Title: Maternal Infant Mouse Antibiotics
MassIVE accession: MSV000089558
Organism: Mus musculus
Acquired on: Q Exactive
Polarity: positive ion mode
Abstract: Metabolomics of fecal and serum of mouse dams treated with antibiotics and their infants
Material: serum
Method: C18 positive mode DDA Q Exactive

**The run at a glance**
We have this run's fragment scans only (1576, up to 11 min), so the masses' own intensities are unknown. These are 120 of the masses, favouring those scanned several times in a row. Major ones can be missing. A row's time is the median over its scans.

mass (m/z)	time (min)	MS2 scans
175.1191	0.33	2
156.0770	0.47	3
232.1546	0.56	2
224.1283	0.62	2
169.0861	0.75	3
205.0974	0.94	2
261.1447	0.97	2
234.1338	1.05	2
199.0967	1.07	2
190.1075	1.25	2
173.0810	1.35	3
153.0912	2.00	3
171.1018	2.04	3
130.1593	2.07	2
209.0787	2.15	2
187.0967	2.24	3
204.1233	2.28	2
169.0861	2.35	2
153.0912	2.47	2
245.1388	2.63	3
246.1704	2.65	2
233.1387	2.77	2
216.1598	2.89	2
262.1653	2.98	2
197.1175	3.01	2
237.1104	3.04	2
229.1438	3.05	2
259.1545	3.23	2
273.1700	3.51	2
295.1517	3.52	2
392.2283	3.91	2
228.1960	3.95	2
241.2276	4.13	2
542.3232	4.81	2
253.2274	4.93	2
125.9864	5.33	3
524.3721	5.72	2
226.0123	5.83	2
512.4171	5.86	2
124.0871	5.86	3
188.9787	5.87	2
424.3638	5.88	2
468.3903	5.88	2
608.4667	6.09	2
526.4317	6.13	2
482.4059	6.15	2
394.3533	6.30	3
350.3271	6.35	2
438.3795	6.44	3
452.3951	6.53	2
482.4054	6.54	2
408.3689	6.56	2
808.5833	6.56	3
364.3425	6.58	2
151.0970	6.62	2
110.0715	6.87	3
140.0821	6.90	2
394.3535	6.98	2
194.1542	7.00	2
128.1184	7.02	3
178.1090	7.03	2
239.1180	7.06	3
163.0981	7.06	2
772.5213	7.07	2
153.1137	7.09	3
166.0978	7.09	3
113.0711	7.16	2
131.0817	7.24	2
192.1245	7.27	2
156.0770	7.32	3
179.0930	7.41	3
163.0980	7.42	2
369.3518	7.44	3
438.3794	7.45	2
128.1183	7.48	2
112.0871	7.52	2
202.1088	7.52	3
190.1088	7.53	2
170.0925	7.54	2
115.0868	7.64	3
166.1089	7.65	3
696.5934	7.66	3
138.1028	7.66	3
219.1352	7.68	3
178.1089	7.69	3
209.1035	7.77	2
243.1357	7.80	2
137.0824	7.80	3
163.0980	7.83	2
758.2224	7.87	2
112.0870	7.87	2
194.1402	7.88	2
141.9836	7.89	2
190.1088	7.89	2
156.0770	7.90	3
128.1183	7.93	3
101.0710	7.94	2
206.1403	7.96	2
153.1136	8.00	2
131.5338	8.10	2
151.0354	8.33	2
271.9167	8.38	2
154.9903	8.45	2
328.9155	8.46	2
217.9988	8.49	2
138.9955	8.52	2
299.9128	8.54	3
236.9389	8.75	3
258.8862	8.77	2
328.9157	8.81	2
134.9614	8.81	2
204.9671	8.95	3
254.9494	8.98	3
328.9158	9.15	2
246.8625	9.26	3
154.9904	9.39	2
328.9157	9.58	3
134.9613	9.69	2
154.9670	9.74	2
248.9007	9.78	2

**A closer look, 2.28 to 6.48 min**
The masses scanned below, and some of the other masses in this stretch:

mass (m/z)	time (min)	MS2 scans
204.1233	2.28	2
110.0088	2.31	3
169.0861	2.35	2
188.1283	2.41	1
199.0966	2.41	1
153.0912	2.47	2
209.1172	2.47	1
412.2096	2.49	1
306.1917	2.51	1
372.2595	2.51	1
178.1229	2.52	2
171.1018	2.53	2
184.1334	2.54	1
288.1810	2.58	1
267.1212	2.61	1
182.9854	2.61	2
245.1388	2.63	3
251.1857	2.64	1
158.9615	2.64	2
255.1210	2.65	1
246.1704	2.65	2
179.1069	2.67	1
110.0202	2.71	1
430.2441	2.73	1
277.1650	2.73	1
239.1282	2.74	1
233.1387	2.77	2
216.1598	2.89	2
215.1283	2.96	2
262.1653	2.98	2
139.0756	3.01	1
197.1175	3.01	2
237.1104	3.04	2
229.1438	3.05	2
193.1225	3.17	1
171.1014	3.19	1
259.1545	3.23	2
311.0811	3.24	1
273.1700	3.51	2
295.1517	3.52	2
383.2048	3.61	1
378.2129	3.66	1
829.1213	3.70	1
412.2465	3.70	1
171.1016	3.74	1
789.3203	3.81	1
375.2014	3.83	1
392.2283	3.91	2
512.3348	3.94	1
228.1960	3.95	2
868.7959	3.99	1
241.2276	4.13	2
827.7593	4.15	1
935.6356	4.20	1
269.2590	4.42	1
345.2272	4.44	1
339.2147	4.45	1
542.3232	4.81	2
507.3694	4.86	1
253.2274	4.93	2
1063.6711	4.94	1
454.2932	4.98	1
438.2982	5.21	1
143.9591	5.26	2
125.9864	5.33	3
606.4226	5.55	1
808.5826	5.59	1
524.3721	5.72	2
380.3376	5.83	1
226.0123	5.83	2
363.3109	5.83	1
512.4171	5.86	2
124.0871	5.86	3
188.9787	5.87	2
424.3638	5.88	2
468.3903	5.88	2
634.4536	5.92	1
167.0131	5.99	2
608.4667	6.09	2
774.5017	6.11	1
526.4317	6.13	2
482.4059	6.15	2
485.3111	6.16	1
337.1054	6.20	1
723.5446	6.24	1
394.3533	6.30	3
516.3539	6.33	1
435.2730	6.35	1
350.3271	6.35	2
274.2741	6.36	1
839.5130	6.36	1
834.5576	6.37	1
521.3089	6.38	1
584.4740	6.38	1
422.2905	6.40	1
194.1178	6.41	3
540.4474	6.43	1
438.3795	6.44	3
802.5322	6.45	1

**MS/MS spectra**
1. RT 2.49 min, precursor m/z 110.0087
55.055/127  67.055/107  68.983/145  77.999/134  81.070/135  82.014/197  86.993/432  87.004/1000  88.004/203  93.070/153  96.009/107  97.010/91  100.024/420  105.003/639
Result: Reads as magnesium adduct ion (MgC3H4NO2+).

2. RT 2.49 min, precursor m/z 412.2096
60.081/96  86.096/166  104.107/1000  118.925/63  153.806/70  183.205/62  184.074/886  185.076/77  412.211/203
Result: Tentatively the lipid LPC 9:1;O (C17H34NO8P, [M+H]+).
Fragment ions:
412.211: C17H35NO8P+ (precursor)
184.074: C5H15NO4P+
104.107: C5H14NO+
86.096: C5H12N+
60.081: C3H10N+

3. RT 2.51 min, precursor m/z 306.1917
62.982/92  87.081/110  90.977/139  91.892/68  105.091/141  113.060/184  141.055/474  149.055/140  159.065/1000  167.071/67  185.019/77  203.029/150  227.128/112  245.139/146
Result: Tentative composition C14H28NO6+.
Fragment ions:
245.139: C12H21O5+ (C2H7NO lost)
227.128: C12H19O4+
167.071: C9H11O3+
159.065: C7H11O4+
141.055: C7H9O3+
113.060: C6H9O2+
105.091: C5H13O2+
87.081: C5H11O+

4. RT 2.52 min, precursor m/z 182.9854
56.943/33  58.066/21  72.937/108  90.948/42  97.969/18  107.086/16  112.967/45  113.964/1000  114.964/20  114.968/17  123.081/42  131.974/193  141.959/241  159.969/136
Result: Likely inorganic or metal-containing ion.

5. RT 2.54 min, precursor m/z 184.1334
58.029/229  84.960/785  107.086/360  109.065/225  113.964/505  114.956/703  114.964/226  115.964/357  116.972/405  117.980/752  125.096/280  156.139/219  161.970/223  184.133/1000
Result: Tentative composition C10H18NO2+. Much of the strong signal is not assigned to this ion.

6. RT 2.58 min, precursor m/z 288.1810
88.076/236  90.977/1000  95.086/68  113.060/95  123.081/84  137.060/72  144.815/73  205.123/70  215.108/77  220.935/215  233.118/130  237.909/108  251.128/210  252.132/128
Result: The ion is C14H26NO5+. A better scan would help confirm this. Much of the strong signal is not assigned to this ion.

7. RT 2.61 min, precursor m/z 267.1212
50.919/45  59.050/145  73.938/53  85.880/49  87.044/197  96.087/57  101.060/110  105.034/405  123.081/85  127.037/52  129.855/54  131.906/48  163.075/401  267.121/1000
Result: Tentative composition C12H20NaO5+. Another ion of the same compound would help confirm this.
Fragment ions:
267.121: C12H20NaO5+ (precursor)
163.075: C10H11O2+
127.037: C4H8NaO3+
123.081: C8H11O+
105.034: C7H5O+
101.060: C5H9O2+
87.044: C4H7O2+
59.050: C3H7O+

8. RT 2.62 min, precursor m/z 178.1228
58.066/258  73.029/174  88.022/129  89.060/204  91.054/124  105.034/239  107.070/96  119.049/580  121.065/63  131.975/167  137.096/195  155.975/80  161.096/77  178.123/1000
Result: Tentatively trimethyl(phenacyl)azanium, C[N+](C)(C)CC(=O)c1ccccc1 (C11H16NO, [M]+).
Fragment ions:
178.123: C11H16NO+ (precursor)
161.096: C11H13O+ (NH3 lost)
137.096: C9H13O+ (C2H3N lost)
121.065: C8H9O+ (C3H7N lost)
119.049: C8H7O+ (C3H9N lost)
105.034: C7H5O+ (C4H11N lost)
91.054: C7H7+ (C4H9NO lost)
58.066: C3H8N+
Ranked candidates for C11H16NO [M]+:
trimethyl(phenacyl)azanium, C[N+](C)(C)CC(=O)c1ccccc1, p=53%
none of these, p=47%

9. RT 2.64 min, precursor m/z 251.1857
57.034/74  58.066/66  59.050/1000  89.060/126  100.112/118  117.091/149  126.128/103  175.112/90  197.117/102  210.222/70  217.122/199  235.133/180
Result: Tentatively Tetrapropylene glycol, CC(O)COC(C)COC(C)COC(C)CO (C12H26O5, [M+H]+). Likely class: Organooxygen compounds.
Fragment ions:
117.091: C6H13O2+
89.060: C4H9O2+
59.050: C3H7O+
57.034: C3H5O+
Ranked candidates for C12H26O5 [M+H]+:
Tetrapropylene glycol, CC(O)COC(C)COC(C)COC(C)CO, p=59%
CC(O)COC(C)COCC(C)OCC(C)O, p=3%
none of these, p=38%

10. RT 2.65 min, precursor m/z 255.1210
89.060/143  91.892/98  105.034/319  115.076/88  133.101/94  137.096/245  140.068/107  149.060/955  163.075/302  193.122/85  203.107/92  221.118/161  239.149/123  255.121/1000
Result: Ion C11H20NaO5+, likely [M+Na]+ of C11H20O5; structure open. Another ion of the same compound would help confirm this.
Fragment ions:
255.121: C11H20NaO5+ (precursor)
163.075: C10H11O2+
149.060: C9H9O2+
137.096: C9H13O+
133.101: C10H13+
115.076: C6H11O2+
105.034: C7H5O+
89.060: C4H9O2+

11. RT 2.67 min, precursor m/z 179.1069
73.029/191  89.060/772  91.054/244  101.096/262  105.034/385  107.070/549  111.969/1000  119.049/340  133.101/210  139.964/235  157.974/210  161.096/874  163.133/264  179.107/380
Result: The ion is C11H15O2+. May be an in-source fragment.
Fragment ions:
179.107: C11H15O2+ (precursor)
161.096: C11H13O+ (H2O lost)
133.101: C10H13+ (CH2O2 lost)
119.049: C8H7O+ (C3H8O lost)
105.034: C7H5O+ (C4H10O lost)
91.054: C7H7+ (C4H8O2 lost)
73.029: C3H5O2+

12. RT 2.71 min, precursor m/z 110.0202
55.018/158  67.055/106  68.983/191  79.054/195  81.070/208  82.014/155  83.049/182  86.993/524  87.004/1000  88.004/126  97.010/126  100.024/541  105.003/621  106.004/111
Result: Likely inorganic or metal-containing ion.

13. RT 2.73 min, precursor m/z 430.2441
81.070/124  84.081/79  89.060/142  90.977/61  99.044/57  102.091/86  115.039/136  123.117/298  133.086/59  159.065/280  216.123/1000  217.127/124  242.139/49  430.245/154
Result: Tentatively COC(=O)CCC(=O)OCCN1C(C)(C)CC(OC(=O)CCC(=O)OC)CC1(C)C (C21H35NO8, [M+H]+).
Fragment ions:
430.245: C21H36NO8+ (precursor)
242.139: C12H20NO4+
216.123: C10H18NO4+
159.065: C7H11O4+
133.086: C6H13O3+
123.117: C9H15+
115.039: C5H7O3+
102.091: C5H12NO+
99.044: C5H7O2+
89.060: C4H9O2+
84.081: C5H10N+
81.070: C6H9+
Ranked candidates for C21H35NO8 [M+H]+:
COC(=O)CCC(=O)OCCN1C(C)(C)CC(OC(=O)CCC(=O)OC)CC1(C)C, p=66%
none of these, p=34%

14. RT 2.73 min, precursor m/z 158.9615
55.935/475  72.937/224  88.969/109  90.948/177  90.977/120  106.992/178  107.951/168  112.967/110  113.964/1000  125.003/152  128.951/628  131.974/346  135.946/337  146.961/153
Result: Likely salt cluster ion.

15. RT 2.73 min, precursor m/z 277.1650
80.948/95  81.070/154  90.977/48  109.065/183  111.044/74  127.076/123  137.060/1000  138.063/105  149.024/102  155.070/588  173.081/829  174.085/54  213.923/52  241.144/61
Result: Tentative composition C13H25O6+.
Fragment ions:
241.144: C13H21O4+ (2 H2O lost)
173.081: C8H13O4+
137.060: C8H9O2+
127.076: C7H11O2+
111.044: C6H7O2+
109.065: C7H9O+
81.070: C6H9+

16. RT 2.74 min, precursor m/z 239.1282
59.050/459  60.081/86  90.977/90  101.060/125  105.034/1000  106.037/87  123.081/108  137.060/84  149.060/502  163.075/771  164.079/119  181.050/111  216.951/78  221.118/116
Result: Tentative composition C13H19O4+.
Fragment ions:
221.118: C13H17O3+ (H2O lost)
181.050: C9H9O4+ (C4H10 lost)
163.075: C10H11O2+ (C3H8O2 lost)
149.060: C9H9O2+ (C4H10O2 lost)
137.060: C8H9O2+
123.081: C8H11O+
105.034: C7H5O+
101.060: C5H9O2+
59.050: C3H7O+

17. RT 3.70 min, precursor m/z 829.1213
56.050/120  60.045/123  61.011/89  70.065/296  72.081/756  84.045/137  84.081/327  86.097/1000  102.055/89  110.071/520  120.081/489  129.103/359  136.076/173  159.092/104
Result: Small ions: 159.092 C10H11N2+, 136.076 C8H10NO+, 129.103 C6H13N2O+, 120.081 C8H10N+, 110.071 C5H8N3+, 102.055 C4H8NO2+, 86.097 C5H12N+, 84.081 C5H10N+, 84.045 C4H6NO+, 72.081 C4H10N+, 70.065 C4H8N+, 60.045 C2H6NO+, 56.050 C3H6N+. Commonly read as 136.076 (tyrosine immonium), 120.081 (phenylalanine immonium), 110.071 (histidine immonium), though other structures fit. No formula scored well. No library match.

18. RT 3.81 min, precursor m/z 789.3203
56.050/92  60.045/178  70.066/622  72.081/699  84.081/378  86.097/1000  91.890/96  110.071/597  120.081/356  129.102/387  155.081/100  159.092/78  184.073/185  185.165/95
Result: Small ions: 159.092 C10H11N2+, 155.081 C7H11N2O2+, 129.102 C6H13N2O+, 120.081 C8H10N+, 110.071 C5H8N3+, 86.097 C5H12N+, 84.081 C5H10N+, 72.081 C4H10N+, 70.066 C4H8N+, 60.045 C2H6NO+, 56.050 C3H6N+. Commonly read as 120.081 (phenylalanine immonium), 110.071 (histidine immonium), 84.081 (lysine or pipecolate immonium), though other structures fit. No formula scored well. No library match.

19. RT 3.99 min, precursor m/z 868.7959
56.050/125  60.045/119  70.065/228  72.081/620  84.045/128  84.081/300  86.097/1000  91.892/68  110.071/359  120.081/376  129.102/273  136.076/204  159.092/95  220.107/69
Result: Small ions: 159.092 C10H11N2+, 136.076 C8H10NO+, 129.102 C6H13N2O+, 120.081 C8H10N+, 110.071 C5H8N3+, 86.097 C5H12N+, 84.081 C5H10N+, 84.045 C4H6NO+, 72.081 C4H10N+, 70.065 C4H8N+, 60.045 C2H6NO+, 56.050 C3H6N+. Commonly read as 136.076 (tyrosine immonium), 120.081 (phenylalanine immonium), 110.071 (histidine immonium), though other structures fit. No formula scored well. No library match.

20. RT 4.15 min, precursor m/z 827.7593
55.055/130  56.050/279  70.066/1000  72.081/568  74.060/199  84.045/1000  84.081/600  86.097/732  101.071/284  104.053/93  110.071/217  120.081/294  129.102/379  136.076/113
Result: Small ions: 136.076 C8H10NO+, 129.102 C6H13N2O+, 120.081 C8H10N+, 110.071 C5H8N3+, 101.071 C4H9N2O+, 86.097 C5H12N+, 84.081 C5H10N+, 84.045 C4H6NO+, 74.060 C3H8NO+, 72.081 C4H10N+, 70.066 C4H8N+. Commonly read as 120.081 (phenylalanine immonium), 110.071 (histidine immonium), 86.097 (leucine or isoleucine immonium), though other structures fit. No formula scored well. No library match.

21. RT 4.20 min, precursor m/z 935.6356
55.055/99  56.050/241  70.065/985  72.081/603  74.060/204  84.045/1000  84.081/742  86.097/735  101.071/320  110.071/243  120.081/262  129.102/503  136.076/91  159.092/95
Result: Small ions: 159.092 C10H11N2+, 136.076 C8H10NO+, 129.102 C6H13N2O+, 120.081 C8H10N+, 110.071 C5H8N3+, 101.071 C4H9N2O+, 86.097 C5H12N+, 84.081 C5H10N+, 84.045 C4H6NO+, 74.060 C3H8NO+, 72.081 C4H10N+, 70.065 C4H8N+, 56.050 C3H6N+, 55.055 C4H7+. Commonly read as 120.081 (phenylalanine immonium), 110.071 (histidine immonium), 86.097 (leucine or isoleucine immonium), though other structures fit. No formula scored well. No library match.

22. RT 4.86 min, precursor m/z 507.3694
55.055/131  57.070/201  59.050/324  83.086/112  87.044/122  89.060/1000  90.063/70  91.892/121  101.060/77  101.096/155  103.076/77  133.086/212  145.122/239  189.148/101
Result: Small ions: 145.122 C8H17O2+, 133.086 C6H13O3+, 103.076 C5H11O2+, 101.096 C6H13O+, 101.060 C5H9O2+, 89.060 C4H9O2+, 87.044 C4H7O2+, 83.086 C6H11+, 59.050 C3H7O+, 57.070 C4H9+. Commonly read as 133.086 (polyethylene glycol unit), 89.060 (polyethylene glycol unit), though other structures fit. Tentative formulas, best first: C30H51O6+ 0.47. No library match.

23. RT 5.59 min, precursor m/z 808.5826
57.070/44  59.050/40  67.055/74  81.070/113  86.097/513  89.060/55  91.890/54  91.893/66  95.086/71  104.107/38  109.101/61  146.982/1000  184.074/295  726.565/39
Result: Ion C44H84NNaO8P+, likely [M+Na]+ of C44H84NO8P; structure open. Likely class: Glycerophospholipids.
Fragment ions:
146.982: C2H5NaO4P+
109.101: C8H13+
95.086: C7H11+
86.097: C5H12N+
81.070: C6H9+
67.055: C5H7+
59.050: C3H7O+
57.070: C4H9+

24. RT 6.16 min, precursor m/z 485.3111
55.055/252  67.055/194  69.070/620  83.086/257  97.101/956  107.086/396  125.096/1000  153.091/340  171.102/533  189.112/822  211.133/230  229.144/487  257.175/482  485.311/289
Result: Tentative composition C26H45O8+.
Fragment ions:
485.311: C26H45O8+ (precursor)
257.175: C14H25O4+
229.144: C12H21O4+
211.133: C12H19O3+
189.112: C9H17O4+
171.102: C9H15O3+
153.091: C9H13O2+
125.096: C8H13O+
107.086: C8H11+
97.101: C7H13+
83.086: C6H11+
69.070: C5H9+
67.055: C5H7+
55.055: C4H7+

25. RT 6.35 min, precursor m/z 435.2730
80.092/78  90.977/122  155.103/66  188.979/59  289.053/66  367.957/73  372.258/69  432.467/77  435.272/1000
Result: Tentative composition C23H40NaO6+. Another ion of the same compound would help confirm this.

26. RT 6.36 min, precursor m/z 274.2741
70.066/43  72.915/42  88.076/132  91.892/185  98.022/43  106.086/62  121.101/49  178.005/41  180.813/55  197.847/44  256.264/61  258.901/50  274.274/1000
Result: The ion is C16H36NO2+.

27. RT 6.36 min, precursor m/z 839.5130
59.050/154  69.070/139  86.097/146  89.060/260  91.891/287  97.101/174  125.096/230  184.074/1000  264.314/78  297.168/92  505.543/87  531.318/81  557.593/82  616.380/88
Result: Small ions: 125.096 C8H13O+, 97.101 C7H13+, 89.060 C4H9O2+, 86.097 C5H12N+, 69.070 C5H9+, 59.050 C3H7O+. Commonly read as 89.060 (polyethylene glycol unit), though other structures fit. No formula scored well. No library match.

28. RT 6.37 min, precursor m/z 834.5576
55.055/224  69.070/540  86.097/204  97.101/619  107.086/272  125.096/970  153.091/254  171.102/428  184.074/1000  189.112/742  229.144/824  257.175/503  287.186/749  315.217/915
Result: Small ions: 171.102 C9H15O3+, 125.096 C8H13O+, 107.086 C8H11+, 97.101 C7H13+, 86.097 C5H12N+, 69.070 C5H9+, 55.055 C4H7+. No formula scored well. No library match.

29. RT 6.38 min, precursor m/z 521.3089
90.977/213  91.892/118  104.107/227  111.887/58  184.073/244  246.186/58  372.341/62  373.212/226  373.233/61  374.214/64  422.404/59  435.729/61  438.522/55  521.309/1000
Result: Small ions: 104.107 C5H14NO+. Commonly read as 104.107 (choline), though other structures fit. No formula scored well. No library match.

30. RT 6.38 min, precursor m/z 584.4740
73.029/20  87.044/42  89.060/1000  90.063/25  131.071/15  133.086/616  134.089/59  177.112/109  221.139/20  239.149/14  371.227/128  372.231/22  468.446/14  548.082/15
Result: Tentatively CCCCCCCCCCCCCCOCCOCCOCCOCCOCCOCCOCCOCCO or a related isomer (C30H62O9, [M+NH4]+). Likely class: Organooxygen compounds.
Fragment ions:
371.227: C16H35O9+
177.112: C8H17O4+
133.086: C6H13O3+
89.060: C4H9O2+
87.044: C4H7O2+

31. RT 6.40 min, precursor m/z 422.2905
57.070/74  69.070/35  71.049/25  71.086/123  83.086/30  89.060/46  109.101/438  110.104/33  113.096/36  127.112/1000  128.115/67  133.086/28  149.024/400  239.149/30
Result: Ion C24H40NO5+, likely [M+NH4]+ of C24H36O5; structure open.
Fragment ions:
149.024: C8H5O3+
127.112: C8H15O+
109.101: C8H13+
71.086: C5H11+
57.070: C4H9+
Ranked candidates for C24H36O5 [M+NH4]+:
CCCCC(CC)COC(=O)c1ccccc1C(=O)OCC(CC)CCC(C)=O (in silico), p=11%
none of these, p=89%

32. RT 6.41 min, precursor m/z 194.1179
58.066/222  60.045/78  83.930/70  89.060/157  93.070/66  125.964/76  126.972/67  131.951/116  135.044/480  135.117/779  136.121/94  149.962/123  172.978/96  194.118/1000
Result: Tentative composition C11H16NO2+.
Fragment ions:
194.118: C11H16NO2+ (precursor)
135.117: C10H15+ (CHNO2 lost)
135.044: C8H7O2+ (C3H9N lost)
93.070: C7H9+
60.045: C2H6NO+
58.066: C3H8N+

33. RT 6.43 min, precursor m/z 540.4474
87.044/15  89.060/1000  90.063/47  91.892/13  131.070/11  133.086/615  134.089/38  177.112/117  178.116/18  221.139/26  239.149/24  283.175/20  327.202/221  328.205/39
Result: Tentatively CCCCCCCCCCCCCCOCCOCCOCCOCCOCCOCCOCCO or a related isomer (C28H58O8, [M+NH4]+).
Fragment ions:
327.202: C14H31O8+

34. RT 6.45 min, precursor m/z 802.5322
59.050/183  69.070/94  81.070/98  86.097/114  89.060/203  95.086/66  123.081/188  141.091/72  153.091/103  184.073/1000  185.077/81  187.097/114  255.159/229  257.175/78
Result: Small ions: 153.091 C9H13O2+, 141.091 C8H13O2+, 123.081 C8H11O+, 95.086 C7H11+, 89.060 C4H9O2+, 86.097 C5H12N+, 81.070 C6H9+, 69.070 C5H9+, 59.050 C3H7O+. Commonly read as 89.060 (polyethylene glycol unit), though other structures fit. No formula scored well. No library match.

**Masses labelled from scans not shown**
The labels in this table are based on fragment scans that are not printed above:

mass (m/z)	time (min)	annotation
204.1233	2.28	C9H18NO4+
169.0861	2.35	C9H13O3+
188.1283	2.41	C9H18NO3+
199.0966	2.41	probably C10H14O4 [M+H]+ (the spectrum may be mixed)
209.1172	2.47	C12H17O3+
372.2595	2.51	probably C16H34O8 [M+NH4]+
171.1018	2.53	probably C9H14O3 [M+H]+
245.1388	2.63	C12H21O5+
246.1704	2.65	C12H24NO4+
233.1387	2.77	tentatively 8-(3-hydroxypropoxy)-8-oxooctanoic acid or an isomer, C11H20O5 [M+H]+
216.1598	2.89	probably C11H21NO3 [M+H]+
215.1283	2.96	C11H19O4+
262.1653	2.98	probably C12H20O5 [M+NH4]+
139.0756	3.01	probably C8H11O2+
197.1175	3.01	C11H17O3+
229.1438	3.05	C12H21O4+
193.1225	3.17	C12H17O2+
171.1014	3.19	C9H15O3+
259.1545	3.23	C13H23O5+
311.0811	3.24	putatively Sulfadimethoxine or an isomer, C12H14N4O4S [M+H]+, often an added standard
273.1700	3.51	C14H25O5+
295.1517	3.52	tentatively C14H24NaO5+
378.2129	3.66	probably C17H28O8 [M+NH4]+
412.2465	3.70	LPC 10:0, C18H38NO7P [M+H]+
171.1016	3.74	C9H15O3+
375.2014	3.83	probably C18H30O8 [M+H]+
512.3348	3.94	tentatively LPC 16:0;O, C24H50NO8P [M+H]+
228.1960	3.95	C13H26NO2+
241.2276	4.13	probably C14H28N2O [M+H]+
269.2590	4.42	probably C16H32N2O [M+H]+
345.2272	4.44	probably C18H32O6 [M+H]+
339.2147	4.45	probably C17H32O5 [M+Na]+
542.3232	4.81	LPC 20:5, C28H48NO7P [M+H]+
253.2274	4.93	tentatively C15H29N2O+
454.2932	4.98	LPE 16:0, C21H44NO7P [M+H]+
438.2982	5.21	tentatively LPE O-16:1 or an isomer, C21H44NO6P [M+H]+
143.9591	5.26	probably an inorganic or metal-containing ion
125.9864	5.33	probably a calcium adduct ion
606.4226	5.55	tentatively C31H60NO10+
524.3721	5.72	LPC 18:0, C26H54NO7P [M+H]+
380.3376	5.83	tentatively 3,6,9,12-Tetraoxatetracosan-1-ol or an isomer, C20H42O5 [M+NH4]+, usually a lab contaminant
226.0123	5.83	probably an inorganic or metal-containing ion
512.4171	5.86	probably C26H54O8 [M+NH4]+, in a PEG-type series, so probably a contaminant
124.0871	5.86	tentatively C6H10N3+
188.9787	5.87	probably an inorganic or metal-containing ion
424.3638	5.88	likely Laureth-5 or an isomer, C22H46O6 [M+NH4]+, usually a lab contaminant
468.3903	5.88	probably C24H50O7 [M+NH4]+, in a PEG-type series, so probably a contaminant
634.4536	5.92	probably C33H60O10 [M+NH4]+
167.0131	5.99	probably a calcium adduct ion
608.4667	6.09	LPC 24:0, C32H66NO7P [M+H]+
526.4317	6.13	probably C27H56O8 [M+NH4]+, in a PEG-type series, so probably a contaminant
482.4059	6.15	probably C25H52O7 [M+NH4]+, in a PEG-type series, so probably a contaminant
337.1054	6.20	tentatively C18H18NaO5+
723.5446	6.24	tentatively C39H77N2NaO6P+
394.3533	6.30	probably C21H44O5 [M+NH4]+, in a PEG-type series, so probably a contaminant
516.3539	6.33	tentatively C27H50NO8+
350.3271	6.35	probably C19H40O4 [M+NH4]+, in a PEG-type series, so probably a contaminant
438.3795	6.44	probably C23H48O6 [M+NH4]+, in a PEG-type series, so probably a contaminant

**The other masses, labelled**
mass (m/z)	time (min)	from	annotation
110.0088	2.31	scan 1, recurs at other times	probably a magnesium adduct ion (perhaps background, or a peak's tail)
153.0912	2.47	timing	probably [M+H-H2O]+ of the molecule that gives 171.1018 (C9H14O3)
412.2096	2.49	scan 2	tentatively LPC 9:1;O, C17H34NO8P [M+H]+
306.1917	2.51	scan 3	tentatively C14H28NO6+
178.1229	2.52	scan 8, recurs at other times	tentatively trimethyl(phenacyl)azanium, C11H16NO [M]+ (perhaps background, or a peak's tail)
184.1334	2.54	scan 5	tentatively C10H18NO2+ (the spectrum may be mixed)
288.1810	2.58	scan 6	probably C14H26NO5+ (the spectrum may be mixed)
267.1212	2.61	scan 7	tentatively C12H20NaO5+
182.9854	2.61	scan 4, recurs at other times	probably an inorganic or metal-containing ion (perhaps background, or a peak's tail)
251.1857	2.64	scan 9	tentatively Tetrapropylene glycol, C12H26O5 [M+H]+, usually a lab contaminant
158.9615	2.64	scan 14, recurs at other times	probably a salt cluster ion (perhaps background, or a peak's tail)
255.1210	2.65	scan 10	probably C11H20O5 [M+Na]+
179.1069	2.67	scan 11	C11H15O2+
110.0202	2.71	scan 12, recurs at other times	probably an inorganic or metal-containing ion (perhaps background, or a peak's tail)
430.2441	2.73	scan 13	tentatively COC(=O)CCC(=O)OCCN1C(C)(C)CC(OC(=O)CCC(=O)OC)CC1(C)C, C21H35NO8 [M+H]+, usually a lab contaminant
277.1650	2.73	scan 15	tentatively C13H25O6+
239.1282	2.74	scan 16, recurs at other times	tentatively C13H19O4+ (perhaps background, or a peak's tail)
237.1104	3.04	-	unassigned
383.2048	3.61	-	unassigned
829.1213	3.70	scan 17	unassigned
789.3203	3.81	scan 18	unassigned
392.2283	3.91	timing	probably [M+NH4]+ of the molecule that gives 375.2014 (C18H30O8)
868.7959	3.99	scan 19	unassigned
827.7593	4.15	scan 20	unassigned
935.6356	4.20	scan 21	unassigned
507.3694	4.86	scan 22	unassigned
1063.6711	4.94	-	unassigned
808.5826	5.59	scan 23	probably C44H84NO8P [M+Na]+
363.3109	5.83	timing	probably [M+H]+ of the molecule that gives 380.3376 (tentatively 3,6,9,12-Tetraoxatetracosan-1-ol or an isomer), usually a lab contaminant
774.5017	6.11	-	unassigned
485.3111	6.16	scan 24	tentatively C26H45O8+
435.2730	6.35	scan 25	tentatively C23H40NaO6+
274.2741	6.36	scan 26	probably C16H36NO2+
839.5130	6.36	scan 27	unassigned
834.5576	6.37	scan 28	unassigned
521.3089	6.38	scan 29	unassigned
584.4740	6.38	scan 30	tentatively CCCCCCCCCCCCCCOCCOCCOCCOCCOCCOCCOCCOCCO or an isomer, C30H62O9 [M+NH4]+, usually a lab contaminant
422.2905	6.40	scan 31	probably C24H36O5 [M+NH4]+
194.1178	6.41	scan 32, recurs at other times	tentatively C11H16NO2+ (perhaps background, or a peak's tail)
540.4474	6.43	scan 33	tentatively CCCCCCCCCCCCCCOCCOCCOCCOCCOCCOCCOCCO or an isomer, C28H58O8 [M+NH4]+, usually a lab contaminant
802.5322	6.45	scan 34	unassigned

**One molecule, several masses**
- At 2.53 min, 2 masses probably come from one molecule, C9H14O3: 171.1018 [M+H]+ and 153.0912 [M+H-H2O]+.
- At 3.83 min, 2 masses probably come from one molecule, C18H30O8: 375.2014 [M+H]+ and 392.2283 [M+NH4]+.
- At 5.83 min, 2 masses probably come from one molecule, tentatively 3,6,9,12-Tetraoxatetracosan-1-ol or an isomer (C20H42O5), usually a lab contaminant: 380.3376 [M+NH4]+ and 363.3109 [M+H]+.